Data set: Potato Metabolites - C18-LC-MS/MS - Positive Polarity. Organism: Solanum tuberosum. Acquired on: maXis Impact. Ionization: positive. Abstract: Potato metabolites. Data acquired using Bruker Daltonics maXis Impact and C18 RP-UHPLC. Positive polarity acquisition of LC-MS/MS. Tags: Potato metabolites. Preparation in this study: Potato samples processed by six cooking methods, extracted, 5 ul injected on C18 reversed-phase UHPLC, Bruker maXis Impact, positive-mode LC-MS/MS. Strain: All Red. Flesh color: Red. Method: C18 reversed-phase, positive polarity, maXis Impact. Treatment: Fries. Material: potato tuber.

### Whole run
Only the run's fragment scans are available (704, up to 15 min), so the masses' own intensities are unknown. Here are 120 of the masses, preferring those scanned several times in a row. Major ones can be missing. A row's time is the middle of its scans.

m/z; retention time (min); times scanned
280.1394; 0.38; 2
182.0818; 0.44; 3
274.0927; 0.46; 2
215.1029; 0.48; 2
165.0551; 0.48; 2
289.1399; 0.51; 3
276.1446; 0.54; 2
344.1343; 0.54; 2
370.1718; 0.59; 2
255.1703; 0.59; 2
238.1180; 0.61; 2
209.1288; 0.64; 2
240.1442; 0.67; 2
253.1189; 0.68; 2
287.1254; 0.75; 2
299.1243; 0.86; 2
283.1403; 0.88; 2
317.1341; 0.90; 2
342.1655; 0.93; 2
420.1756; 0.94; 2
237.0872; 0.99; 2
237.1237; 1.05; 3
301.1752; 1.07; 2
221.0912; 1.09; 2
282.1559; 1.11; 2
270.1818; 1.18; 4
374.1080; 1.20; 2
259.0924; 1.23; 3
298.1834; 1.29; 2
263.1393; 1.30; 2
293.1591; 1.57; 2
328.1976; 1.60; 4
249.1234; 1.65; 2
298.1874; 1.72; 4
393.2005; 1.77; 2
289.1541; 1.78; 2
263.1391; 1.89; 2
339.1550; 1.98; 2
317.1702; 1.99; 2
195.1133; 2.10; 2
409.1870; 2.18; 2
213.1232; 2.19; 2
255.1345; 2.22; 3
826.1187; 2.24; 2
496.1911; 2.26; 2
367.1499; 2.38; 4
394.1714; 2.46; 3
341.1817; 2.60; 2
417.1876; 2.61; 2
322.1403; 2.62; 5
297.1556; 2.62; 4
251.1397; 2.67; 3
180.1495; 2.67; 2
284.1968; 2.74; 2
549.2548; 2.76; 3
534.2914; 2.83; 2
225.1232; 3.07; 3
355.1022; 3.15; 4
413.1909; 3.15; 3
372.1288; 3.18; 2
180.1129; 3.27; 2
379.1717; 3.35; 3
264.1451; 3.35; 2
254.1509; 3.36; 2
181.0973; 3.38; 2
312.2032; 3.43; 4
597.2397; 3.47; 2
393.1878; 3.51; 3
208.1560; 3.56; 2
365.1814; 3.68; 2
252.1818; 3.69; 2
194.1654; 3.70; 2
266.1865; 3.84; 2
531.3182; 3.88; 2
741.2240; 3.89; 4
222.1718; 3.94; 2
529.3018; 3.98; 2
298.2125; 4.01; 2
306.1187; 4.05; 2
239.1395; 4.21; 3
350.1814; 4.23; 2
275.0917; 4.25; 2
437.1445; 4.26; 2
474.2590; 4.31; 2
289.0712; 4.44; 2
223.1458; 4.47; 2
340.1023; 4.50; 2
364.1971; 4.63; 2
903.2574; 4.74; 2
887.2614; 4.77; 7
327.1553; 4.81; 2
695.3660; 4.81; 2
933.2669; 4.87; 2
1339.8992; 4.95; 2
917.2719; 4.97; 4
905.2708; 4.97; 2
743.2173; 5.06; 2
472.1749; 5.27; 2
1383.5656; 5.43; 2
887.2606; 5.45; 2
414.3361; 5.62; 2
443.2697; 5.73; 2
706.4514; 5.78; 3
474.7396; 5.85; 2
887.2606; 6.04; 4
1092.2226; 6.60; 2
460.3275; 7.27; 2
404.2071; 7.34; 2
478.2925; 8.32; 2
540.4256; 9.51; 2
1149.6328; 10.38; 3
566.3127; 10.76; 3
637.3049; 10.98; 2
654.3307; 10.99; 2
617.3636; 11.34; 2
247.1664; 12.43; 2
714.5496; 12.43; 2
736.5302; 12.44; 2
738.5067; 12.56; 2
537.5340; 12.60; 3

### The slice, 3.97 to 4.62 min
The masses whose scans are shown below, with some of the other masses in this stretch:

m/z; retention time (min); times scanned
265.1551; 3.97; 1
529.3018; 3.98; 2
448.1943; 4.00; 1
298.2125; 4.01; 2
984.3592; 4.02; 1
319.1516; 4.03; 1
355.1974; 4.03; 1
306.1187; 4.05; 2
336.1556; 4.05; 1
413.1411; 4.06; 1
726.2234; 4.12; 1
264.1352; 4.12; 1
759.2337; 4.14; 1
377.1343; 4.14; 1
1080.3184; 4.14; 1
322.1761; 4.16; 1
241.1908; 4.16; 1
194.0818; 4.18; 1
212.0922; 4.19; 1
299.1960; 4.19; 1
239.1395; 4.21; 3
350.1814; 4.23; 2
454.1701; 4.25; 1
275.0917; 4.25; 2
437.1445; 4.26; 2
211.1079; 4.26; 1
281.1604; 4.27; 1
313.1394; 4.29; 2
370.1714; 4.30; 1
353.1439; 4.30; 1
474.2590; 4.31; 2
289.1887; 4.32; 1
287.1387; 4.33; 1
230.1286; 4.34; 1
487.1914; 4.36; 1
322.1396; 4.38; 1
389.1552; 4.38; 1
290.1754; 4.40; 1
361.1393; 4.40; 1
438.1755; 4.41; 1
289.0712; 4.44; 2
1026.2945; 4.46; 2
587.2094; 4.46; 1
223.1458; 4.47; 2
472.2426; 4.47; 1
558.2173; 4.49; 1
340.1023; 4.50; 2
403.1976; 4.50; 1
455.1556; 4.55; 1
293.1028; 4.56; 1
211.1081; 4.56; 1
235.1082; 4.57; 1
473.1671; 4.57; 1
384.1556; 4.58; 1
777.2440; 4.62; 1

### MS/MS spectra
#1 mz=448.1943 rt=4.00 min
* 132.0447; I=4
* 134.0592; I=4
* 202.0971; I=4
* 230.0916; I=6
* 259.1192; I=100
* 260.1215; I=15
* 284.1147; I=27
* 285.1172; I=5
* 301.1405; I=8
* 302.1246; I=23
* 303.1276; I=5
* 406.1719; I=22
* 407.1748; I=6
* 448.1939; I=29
Tentatively NC1=NC2NCC(CNc3ccc(C(=O)NC(CCC(=O)O)C(=O)O)cc3)NC2C(=O)N1 (C19H25N7O6, [M+H]+).
Peak assignments: 448.1939 C19H26N7O6+ precursor | 406.1719 C18H24N5O6+ | 302.1246 C14H16N5O3+ | 230.0916 C12H12N3O2+ | 202.0971 C11H12N3O+ | 132.0447 C8H6NO+
Candidates for C19H25N7O6 [M+H]+, with the chance of each: NC1=NC2NCC(CNc3ccc(C(=O)NC(CCC(=O)O)C(=O)O)cc3)NC2C(=O)N1, p=0.58 | something else, p=0.42

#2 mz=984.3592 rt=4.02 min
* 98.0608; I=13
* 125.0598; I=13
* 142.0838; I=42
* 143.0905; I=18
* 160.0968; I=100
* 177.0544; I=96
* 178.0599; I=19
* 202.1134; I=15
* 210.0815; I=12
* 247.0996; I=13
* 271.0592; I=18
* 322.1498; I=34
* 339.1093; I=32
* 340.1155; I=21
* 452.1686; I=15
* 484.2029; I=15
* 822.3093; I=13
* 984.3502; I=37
Mass differences fit C6H10O5 to 822.3093. Low-mass fragments fit 98.0608 C5H8NO+. No confident formula. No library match.

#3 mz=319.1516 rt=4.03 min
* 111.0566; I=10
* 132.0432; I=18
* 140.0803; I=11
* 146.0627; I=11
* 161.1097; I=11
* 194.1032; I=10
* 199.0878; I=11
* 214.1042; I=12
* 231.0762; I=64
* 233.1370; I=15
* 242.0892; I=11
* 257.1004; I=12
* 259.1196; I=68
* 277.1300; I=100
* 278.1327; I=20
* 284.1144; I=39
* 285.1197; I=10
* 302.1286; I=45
Tentative composition C14H19N6O3+. A better scan would help confirm this.
Peak assignments: 284.1144 C14H14N5O2+ | 277.1300 C13H17N4O3+ | 259.1196 C13H15N4O2+ | 242.0892 C11H10N6O+• | 231.0762 C12H11N2O3+ | 214.1042 C8H14N4O3+• | 199.0878 C12H11N2O+ | 194.1032 C8H12N5O+

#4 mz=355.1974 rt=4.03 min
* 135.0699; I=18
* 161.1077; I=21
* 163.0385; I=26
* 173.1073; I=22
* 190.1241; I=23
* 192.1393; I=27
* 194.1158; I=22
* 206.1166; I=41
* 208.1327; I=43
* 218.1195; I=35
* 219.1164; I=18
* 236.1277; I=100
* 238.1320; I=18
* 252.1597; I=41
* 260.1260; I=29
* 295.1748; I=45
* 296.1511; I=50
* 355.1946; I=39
Mass differences fit C2H4O2 to 295.1748. No confident formula. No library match.

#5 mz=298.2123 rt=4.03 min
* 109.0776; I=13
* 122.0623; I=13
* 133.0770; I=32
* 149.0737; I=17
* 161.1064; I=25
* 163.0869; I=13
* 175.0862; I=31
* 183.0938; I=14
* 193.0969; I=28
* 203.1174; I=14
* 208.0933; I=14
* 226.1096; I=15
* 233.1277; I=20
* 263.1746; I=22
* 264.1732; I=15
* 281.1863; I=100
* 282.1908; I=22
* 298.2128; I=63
Mass differences fit NH3 to 281.1863, H2O + NH3 to 263.1746. Ranked ion formulas (unconfirmed): C15H28N3O3+ 0.90. Top candidate: [M+H]+ of C15H27N3O3. Assuming C15H28N3O3+: fragment formulas: 281.1863 C15H25N2O3+, 263.1746 C15H23N2O2+, 203.1174 C12H15N2O+, 163.0869 C9H11N2O+, 161.1064 C10H13N2+, 133.0770 C8H9N2+. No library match.

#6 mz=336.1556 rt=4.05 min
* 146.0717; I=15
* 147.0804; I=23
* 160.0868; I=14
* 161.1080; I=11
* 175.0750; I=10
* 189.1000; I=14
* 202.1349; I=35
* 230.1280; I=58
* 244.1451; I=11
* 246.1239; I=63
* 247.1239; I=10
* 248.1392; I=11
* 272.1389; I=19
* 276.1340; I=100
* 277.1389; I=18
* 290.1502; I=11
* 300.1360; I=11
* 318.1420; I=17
Mass differences fit 2 H2O to 300.1360, CH2O2 to 290.1502, C2H4O2 to 276.1340, CH2O2 + H2O to 272.1389. Ranked ion formulas (unconfirmed): C16H22N3O5+ 0.80. Top candidate: [M+H]+ of C16H21N3O5. Assuming C16H22N3O5+: peaks explained: 300.1360 C16H18N3O3+, 290.1502 C15H20N3O3+, 276.1340 C14H18N3O3+, 272.1389 C15H18N3O2+, 248.1392 C13H18N3O2+, 246.1239 C13H16N3O2+, 244.1451 C14H18N3O+, 230.1280 C13H16N3O+, 175.0750 C11H11O2+, 161.1080 C10H13N2+, 160.0868 C9H10N3+, 147.0804 C10H11O+, 146.0717 C8H8N3+. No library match.

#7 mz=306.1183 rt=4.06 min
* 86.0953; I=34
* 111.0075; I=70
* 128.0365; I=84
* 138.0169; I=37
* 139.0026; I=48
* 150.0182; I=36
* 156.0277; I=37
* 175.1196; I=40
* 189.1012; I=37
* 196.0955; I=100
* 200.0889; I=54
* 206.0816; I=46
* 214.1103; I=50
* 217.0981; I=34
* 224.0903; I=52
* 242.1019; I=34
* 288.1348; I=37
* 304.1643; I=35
Tentative composition C12H20NO8+.

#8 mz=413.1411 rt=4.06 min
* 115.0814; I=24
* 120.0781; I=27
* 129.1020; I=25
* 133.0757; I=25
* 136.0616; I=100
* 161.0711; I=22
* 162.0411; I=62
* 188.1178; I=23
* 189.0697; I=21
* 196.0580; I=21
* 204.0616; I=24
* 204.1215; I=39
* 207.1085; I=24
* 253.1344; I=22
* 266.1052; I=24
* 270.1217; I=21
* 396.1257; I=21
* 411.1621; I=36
[M+H]+ of C15H20N6O8; a weak lead is N6-Threonylcarbamoyladenosine, CC(O)C(NC(=O)Nc1ncnc2c1ncn2C1OC(CO)C(O)C1O)C(=O)O or something close to it.
Peak assignments: 266.1052 C14H12N5O+ | 207.1085 C6H15N4O4+ | 204.0616 C6H10N3O5+ | 188.1178 C11H14N3+ | 162.0411 C6H4N5O+ | 161.0711 C9H9N2O+ | 136.0616 C5H6N5+ | 133.0757 C8H9N2+ | 129.1020 C6H13N2O+
Candidates for C15H20N6O8 [M+H]+, with the chance of each: N6-Threonylcarbamoyladenosine, CC(O)C(NC(=O)Nc1ncnc2c1ncn2C1OC(CO)C(O)C1O)C(=O)O, p=0.43 | something else, p=0.57

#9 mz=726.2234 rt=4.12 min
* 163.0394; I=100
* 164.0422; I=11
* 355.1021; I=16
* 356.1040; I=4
Tentative composition C32H40NO18+. A better scan would help confirm this.
Peak assignments: 355.1021 C16H19O9+ | 163.0394 C9H7O3+

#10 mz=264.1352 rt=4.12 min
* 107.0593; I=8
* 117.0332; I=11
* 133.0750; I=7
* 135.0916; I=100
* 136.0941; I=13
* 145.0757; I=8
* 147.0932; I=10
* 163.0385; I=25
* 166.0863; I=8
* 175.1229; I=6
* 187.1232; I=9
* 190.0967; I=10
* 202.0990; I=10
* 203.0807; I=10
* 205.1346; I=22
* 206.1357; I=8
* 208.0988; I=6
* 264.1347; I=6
Mass differences fit C5H7NO3 to 135.0916. Low-mass fragments fit 145.0757 C9H9N2+. Ranked ion formulas (unconfirmed): C13H18N3O3+ 0.09. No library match.

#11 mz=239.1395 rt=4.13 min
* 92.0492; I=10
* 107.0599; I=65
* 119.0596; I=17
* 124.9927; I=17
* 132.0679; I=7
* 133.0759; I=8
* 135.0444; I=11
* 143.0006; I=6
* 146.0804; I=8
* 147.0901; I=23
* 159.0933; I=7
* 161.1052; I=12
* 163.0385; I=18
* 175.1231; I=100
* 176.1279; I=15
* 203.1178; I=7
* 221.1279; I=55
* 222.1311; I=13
Likely formula C12H18N2O3 ([M+H]+, ion C12H19N2O3+).
Peak assignments: 221.1279 C12H17N2O2+ | 203.1178 C12H15N2O+ | 175.1231 C11H15N2+ | 146.0804 C6H12NO3+ | 135.0444 C8H7O2+ | 133.0759 C8H9N2+ | 119.0596 C7H7N2+ | 107.0599 C6H7N2+ | 92.0492 C6H6N+

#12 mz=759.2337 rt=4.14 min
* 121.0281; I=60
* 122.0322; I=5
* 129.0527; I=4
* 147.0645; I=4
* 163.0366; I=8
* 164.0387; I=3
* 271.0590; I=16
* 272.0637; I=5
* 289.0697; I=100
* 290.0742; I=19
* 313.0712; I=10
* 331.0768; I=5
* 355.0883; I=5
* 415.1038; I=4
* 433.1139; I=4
Likely formula C33H42O20 ([M+H]+, ion C33H43O20+).
Peak assignments: 355.0883 C12H19O12+ | 313.0712 C17H13O6+ | 289.0697 C15H13O6+ | 271.0590 C15H11O5+ | 121.0281 C7H5O2+

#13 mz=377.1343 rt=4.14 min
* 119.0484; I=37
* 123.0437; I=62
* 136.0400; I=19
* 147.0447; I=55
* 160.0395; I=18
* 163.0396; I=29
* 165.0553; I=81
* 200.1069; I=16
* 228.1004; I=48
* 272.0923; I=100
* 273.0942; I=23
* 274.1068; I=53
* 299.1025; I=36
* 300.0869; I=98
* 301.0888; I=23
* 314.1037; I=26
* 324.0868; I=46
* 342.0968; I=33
Tentative composition C18H21N2O7+.
Peak assignments: 342.0968 C18H16NO6+ | 324.0868 C18H14NO5+ | 314.1037 C17H16NO5+ | 300.0869 C16H14NO5+ | 299.1025 C16H15N2O4+ | 274.1068 C15H16NO4+ | 272.0923 C15H14NO4+ | 228.1004 C14H14NO2+ | 200.1069 C13H14NO+ | 165.0553 C9H9O3+ | 163.0396 C9H7O3+ | 160.0395 C9H6NO2+ | 147.0447 C9H7O2+ | 136.0400 C7H6NO2+ | 123.0437 C7H7O2+ | 119.0484 C8H7O+

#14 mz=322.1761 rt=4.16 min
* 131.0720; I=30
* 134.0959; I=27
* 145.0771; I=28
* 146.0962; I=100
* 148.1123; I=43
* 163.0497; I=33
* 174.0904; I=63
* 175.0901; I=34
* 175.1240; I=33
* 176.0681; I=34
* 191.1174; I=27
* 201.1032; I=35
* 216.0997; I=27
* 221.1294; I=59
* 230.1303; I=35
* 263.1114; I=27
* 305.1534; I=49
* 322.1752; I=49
Likely formula C16H23N3O4 ([M+H]+, ion C16H24N3O4+).
Peak assignments: 322.1752 C16H24N3O4+ precursor | 221.1294 C12H17N2O2+ | 201.1032 C12H13N2O+ | 191.1174 C11H15N2O+ | 175.1240 C11H15N2+ | 174.0904 C11H12NO+ | 163.0497 C8H7N2O2+ | 148.1123 C10H14N+ | 146.0962 C10H12N+ | 145.0771 C9H9N2+ | 134.0959 C9H12N+ | 131.0720 C9H9N+•

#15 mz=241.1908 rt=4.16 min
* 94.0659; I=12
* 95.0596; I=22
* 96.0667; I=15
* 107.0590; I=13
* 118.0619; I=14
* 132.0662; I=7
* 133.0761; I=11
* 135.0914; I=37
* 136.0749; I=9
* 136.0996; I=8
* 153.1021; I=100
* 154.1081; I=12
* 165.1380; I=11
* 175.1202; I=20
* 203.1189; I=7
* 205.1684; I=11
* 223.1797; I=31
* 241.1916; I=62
Likely formula C13H24N2O2 ([M+H]+, ion C13H25N2O2+).
Peak assignments: 241.1916 C13H25N2O2+ precursor | 223.1797 C13H23N2O+ | 205.1684 C13H21N2+ | 165.1380 C10H17N2+ | 153.1021 C8H13N2O+ | 95.0596 C5H7N2+ | 94.0659 C6H8N+

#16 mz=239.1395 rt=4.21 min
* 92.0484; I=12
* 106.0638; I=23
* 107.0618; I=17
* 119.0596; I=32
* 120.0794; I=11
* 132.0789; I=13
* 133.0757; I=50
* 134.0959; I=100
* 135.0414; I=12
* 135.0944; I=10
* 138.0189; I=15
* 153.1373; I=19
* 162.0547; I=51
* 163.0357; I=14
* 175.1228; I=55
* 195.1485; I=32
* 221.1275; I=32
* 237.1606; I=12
Tentative composition C12H19N2O3+.
Peak assignments: 221.1275 C12H17N2O2+ | 195.1485 C11H19N2O+ | 175.1228 C11H15N2+ | 162.0547 C9H8NO2+ | 153.1373 C9H17N2+ | 138.0189 C6H4NO3+ | 134.0959 C9H12N+ | 133.0757 C8H9N2+ | 119.0596 C7H7N2+ | 106.0638 C7H8N+ | 92.0484 C6H6N+

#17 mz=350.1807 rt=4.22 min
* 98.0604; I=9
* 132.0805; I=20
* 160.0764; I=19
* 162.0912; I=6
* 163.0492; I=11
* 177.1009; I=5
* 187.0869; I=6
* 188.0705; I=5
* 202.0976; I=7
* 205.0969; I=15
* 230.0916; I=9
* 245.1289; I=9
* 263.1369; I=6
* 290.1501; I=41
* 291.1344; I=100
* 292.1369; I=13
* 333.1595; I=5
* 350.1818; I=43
Likely formula C16H23N5O4 ([M+H]+, ion C16H24N5O4+).
Peak assignments: 350.1818 C16H24N5O4+ precursor | 291.1344 C15H19N2O4+ | 290.1501 C15H20N3O3+ | 245.1289 C14H17N2O2+ | 230.0916 C12H12N3O2+ | 205.0969 C11H13N2O2+ | 202.0976 C11H12N3O+ | 188.0705 C11H10NO2+ | 187.0869 C11H11N2O+ | 163.0492 C8H7N2O2+ | 162.0912 C10H12NO+ | 160.0764 C10H10NO+ | 132.0805 C9H10N+ | 98.0604 C5H8NO+

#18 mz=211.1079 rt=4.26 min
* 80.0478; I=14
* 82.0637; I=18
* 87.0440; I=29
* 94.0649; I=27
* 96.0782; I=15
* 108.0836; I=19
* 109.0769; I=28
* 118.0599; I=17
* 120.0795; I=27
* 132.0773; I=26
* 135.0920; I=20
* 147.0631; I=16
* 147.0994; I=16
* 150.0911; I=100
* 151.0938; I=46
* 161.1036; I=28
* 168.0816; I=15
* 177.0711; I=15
Composition C10H15N2O3+; not identified further. A better scan would help confirm this.

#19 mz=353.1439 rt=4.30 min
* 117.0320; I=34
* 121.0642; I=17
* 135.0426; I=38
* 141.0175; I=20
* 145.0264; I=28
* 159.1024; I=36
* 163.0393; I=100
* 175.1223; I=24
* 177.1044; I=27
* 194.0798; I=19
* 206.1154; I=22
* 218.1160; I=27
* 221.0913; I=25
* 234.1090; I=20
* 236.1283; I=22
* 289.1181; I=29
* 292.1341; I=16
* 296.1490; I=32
No confident formula. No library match.

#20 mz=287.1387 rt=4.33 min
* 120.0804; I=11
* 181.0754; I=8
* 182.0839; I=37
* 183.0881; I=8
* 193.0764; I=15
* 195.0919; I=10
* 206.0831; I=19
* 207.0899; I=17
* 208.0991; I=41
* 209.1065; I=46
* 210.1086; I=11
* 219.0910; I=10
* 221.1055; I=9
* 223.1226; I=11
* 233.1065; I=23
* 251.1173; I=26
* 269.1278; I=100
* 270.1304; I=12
Likely formula C16H18N2O3 ([M+H]+, ion C16H19N2O3+).
Peak assignments: 269.1278 C16H17N2O2+ | 251.1173 C16H15N2O+ | 233.1065 C16H13N2+ | 223.1226 C15H15N2+ | 221.1055 C15H13N2+ | 219.0910 C15H11N2+ | 209.1065 C14H13N2+ | 208.0991 C14H12N2+• | 207.0899 C14H11N2+ | 206.0831 C14H10N2+• | 195.0919 C13H11N2+ | 193.0764 C13H9N2+ | 182.0839 C12H10N2+• | 181.0754 C12H9N2+ | 120.0804 C8H10N+
Candidates for C16H18N2O3 [M+H]+, with the chance of each: 5-(9H-pyrido[3,4-b]indol-1-yl)pentane-1,2,5-triol, OCC(O)CCC(O)c1nccc2c1[nH]c1ccccc12 (in silico), p=0.07 | CC(C(O)CO)C(O)c1nccc2c1[nH]c1ccccc12 (in silico), p=0.05 | OCC(O)C(O)CCc1nccc2c1[nH]c1ccccc12 (in silico), p=0.03 | something else, p=0.85

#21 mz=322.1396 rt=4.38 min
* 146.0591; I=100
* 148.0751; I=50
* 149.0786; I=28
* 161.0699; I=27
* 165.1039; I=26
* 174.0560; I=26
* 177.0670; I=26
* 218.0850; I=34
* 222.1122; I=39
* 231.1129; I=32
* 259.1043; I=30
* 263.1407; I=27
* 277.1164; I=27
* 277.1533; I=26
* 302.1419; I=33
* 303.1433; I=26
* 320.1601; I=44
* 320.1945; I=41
Tentative composition C15H20N3O5+.
Peak assignments: 277.1164 C14H17N2O4+ | 263.1407 C14H19N2O3+ | 231.1129 C13H15N2O2+ | 222.1122 C12H16NO3+ | 177.0670 C9H9N2O2+ | 174.0560 C10H8NO2+ | 161.0699 C9H9N2O+ | 148.0751 C9H10NO+ | 146.0591 C9H8NO+

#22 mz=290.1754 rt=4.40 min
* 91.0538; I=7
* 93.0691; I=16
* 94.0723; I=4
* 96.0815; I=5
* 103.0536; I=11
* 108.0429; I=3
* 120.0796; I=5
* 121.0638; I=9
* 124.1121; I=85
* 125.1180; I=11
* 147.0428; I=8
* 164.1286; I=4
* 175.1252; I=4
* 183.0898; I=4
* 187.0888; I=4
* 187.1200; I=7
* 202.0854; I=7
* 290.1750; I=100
Composition C17H24NO3+; not identified further.
Peak assignments: 290.1750 C17H24NO3+ precursor | 202.0854 C12H12NO2+ | 164.1286 C7H18NO3+ | 147.0428 C9H7O2+ | 124.1121 C8H14N+ | 121.0638 C8H9O+ | 120.0796 C8H10N+ | 103.0536 C8H7+ | 96.0815 C6H10N+ | 93.0691 C7H9+ | 91.0538 C7H7+

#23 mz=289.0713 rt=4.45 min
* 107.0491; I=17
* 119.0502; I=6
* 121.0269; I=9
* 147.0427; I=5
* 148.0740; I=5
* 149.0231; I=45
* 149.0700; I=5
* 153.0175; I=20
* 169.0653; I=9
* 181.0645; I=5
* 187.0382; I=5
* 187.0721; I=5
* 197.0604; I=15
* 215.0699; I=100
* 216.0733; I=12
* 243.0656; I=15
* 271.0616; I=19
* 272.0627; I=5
Composition C15H13O6+; not identified further.
Peak assignments: 271.0616 C15H11O5+ | 243.0656 C14H11O4+ | 215.0699 C13H11O3+ | 197.0604 C13H9O2+ | 187.0382 C11H7O3+ | 181.0645 C13H9O+ | 169.0653 C12H9O+ | 153.0175 C7H5O4+ | 149.0231 C8H5O3+ | 119.0502 C8H7O+ | 107.0491 C7H7O+

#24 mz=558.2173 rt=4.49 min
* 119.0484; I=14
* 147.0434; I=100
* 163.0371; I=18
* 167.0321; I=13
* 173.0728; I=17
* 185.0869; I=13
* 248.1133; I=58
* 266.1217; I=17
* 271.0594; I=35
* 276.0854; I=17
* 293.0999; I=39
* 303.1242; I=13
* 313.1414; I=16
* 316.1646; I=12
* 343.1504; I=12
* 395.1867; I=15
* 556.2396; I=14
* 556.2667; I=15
Tentative composition C25H36NO13+.
Peak assignments: 395.1867 C24H27O5+ | 316.1646 C19H24O4+• | 313.1414 C19H21O4+ | 303.1242 C17H19O5+ | 293.0999 C15H17O6+ | 276.0854 C14H14NO5+ | 271.0594 C15H11O5+ | 266.1217 C10H20NO7+ | 248.1133 C10H18NO6+ | 147.0434 C9H7O2+ | 119.0484 C8H7O+

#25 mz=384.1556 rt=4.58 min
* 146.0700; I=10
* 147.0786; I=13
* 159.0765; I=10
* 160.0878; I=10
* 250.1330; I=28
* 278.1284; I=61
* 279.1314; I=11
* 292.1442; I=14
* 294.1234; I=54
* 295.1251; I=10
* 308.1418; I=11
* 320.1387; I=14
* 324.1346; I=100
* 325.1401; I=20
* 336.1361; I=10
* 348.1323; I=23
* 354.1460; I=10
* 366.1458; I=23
Tentative composition C20H22N3O5+.
Peak assignments: 366.1458 C20H20N3O4+ | 354.1460 C19H20N3O4+ | 348.1323 C20H18N3O3+ | 336.1361 C19H18N3O3+ | 324.1346 C18H18N3O3+ | 320.1387 C19H18N3O2+ | 294.1234 C17H16N3O2+ | 292.1442 C18H18N3O+ | 278.1284 C17H16N3O+ | 250.1330 C16H16N3+ | 159.0765 C6H11N2O3+ | 147.0786 C8H9N3+• | 146.0700 C8H8N3+

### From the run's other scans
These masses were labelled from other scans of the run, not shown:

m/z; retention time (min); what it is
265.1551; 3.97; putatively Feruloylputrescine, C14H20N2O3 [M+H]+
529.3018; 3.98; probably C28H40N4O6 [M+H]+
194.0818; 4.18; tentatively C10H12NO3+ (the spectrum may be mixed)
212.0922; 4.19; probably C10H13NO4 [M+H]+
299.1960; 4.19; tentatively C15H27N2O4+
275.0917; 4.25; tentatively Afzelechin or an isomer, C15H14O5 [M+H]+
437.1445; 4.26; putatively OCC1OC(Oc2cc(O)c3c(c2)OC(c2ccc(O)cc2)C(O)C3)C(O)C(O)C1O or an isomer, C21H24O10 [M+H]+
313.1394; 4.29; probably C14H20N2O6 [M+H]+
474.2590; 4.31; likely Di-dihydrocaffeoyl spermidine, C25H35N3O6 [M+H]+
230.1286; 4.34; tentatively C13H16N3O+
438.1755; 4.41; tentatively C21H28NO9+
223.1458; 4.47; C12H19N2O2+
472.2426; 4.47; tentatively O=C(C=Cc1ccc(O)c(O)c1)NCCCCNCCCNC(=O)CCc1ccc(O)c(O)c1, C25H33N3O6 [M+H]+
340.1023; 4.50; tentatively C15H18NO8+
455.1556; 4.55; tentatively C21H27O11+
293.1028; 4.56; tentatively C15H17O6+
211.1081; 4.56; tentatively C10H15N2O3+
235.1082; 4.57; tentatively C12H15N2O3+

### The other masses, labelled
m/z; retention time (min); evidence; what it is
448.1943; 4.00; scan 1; tentatively NC1=NC2NCC(CNc3ccc(C(=O)NC(CCC(=O)O)C(=O)O)cc3)NC2C(=O)N1, C19H25N7O6 [M+H]+
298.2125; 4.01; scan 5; unassigned
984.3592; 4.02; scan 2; unassigned
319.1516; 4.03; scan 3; tentatively C14H19N6O3+
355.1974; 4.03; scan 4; unassigned
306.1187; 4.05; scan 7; tentatively C12H20NO8+
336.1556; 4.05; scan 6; unassigned
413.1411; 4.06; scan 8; tentatively N6-Threonylcarbamoyladenosine or an isomer, C15H20N6O8 [M+H]+
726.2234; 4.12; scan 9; tentatively C32H40NO18+
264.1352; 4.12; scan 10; unassigned
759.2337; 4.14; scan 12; probably C33H42O20 [M+H]+
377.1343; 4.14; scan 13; tentatively C18H21N2O7+
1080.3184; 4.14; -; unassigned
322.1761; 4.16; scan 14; probably C16H23N3O4 [M+H]+
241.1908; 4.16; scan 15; probably C13H24N2O2 [M+H]+
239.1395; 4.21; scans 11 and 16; probably C12H18N2O3 [M+H]+
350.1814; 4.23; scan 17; probably C16H23N5O4 [M+H]+
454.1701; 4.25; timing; probably [M+NH4]+ of the molecule that gives 437.1445 (C21H24O10)
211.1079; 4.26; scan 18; probably C10H15N2O3+
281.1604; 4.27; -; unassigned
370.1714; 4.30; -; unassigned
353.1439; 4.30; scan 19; unassigned
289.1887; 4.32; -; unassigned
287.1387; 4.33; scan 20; probably C16H18N2O3 [M+H]+
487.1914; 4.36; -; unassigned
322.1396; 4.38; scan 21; tentatively C15H20N3O5+
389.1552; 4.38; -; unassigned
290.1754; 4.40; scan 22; C17H24NO3+
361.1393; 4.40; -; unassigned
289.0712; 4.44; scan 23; C15H13O6+
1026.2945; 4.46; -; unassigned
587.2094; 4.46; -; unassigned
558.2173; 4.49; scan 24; tentatively C25H36NO13+
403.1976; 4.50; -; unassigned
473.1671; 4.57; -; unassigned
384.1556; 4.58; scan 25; tentatively C20H22N3O5+
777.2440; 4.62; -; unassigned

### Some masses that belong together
- At 4.26 min, 2 masses probably come from one molecule, putatively OCC1OC(Oc2cc(O)c3c(c2)OC(c2ccc(O)cc2)C(O)C3)C(O)C(O)C1O or an isomer (C21H24O10): 437.1445 [M+H]+ and 454.1701 [M+NH4]+.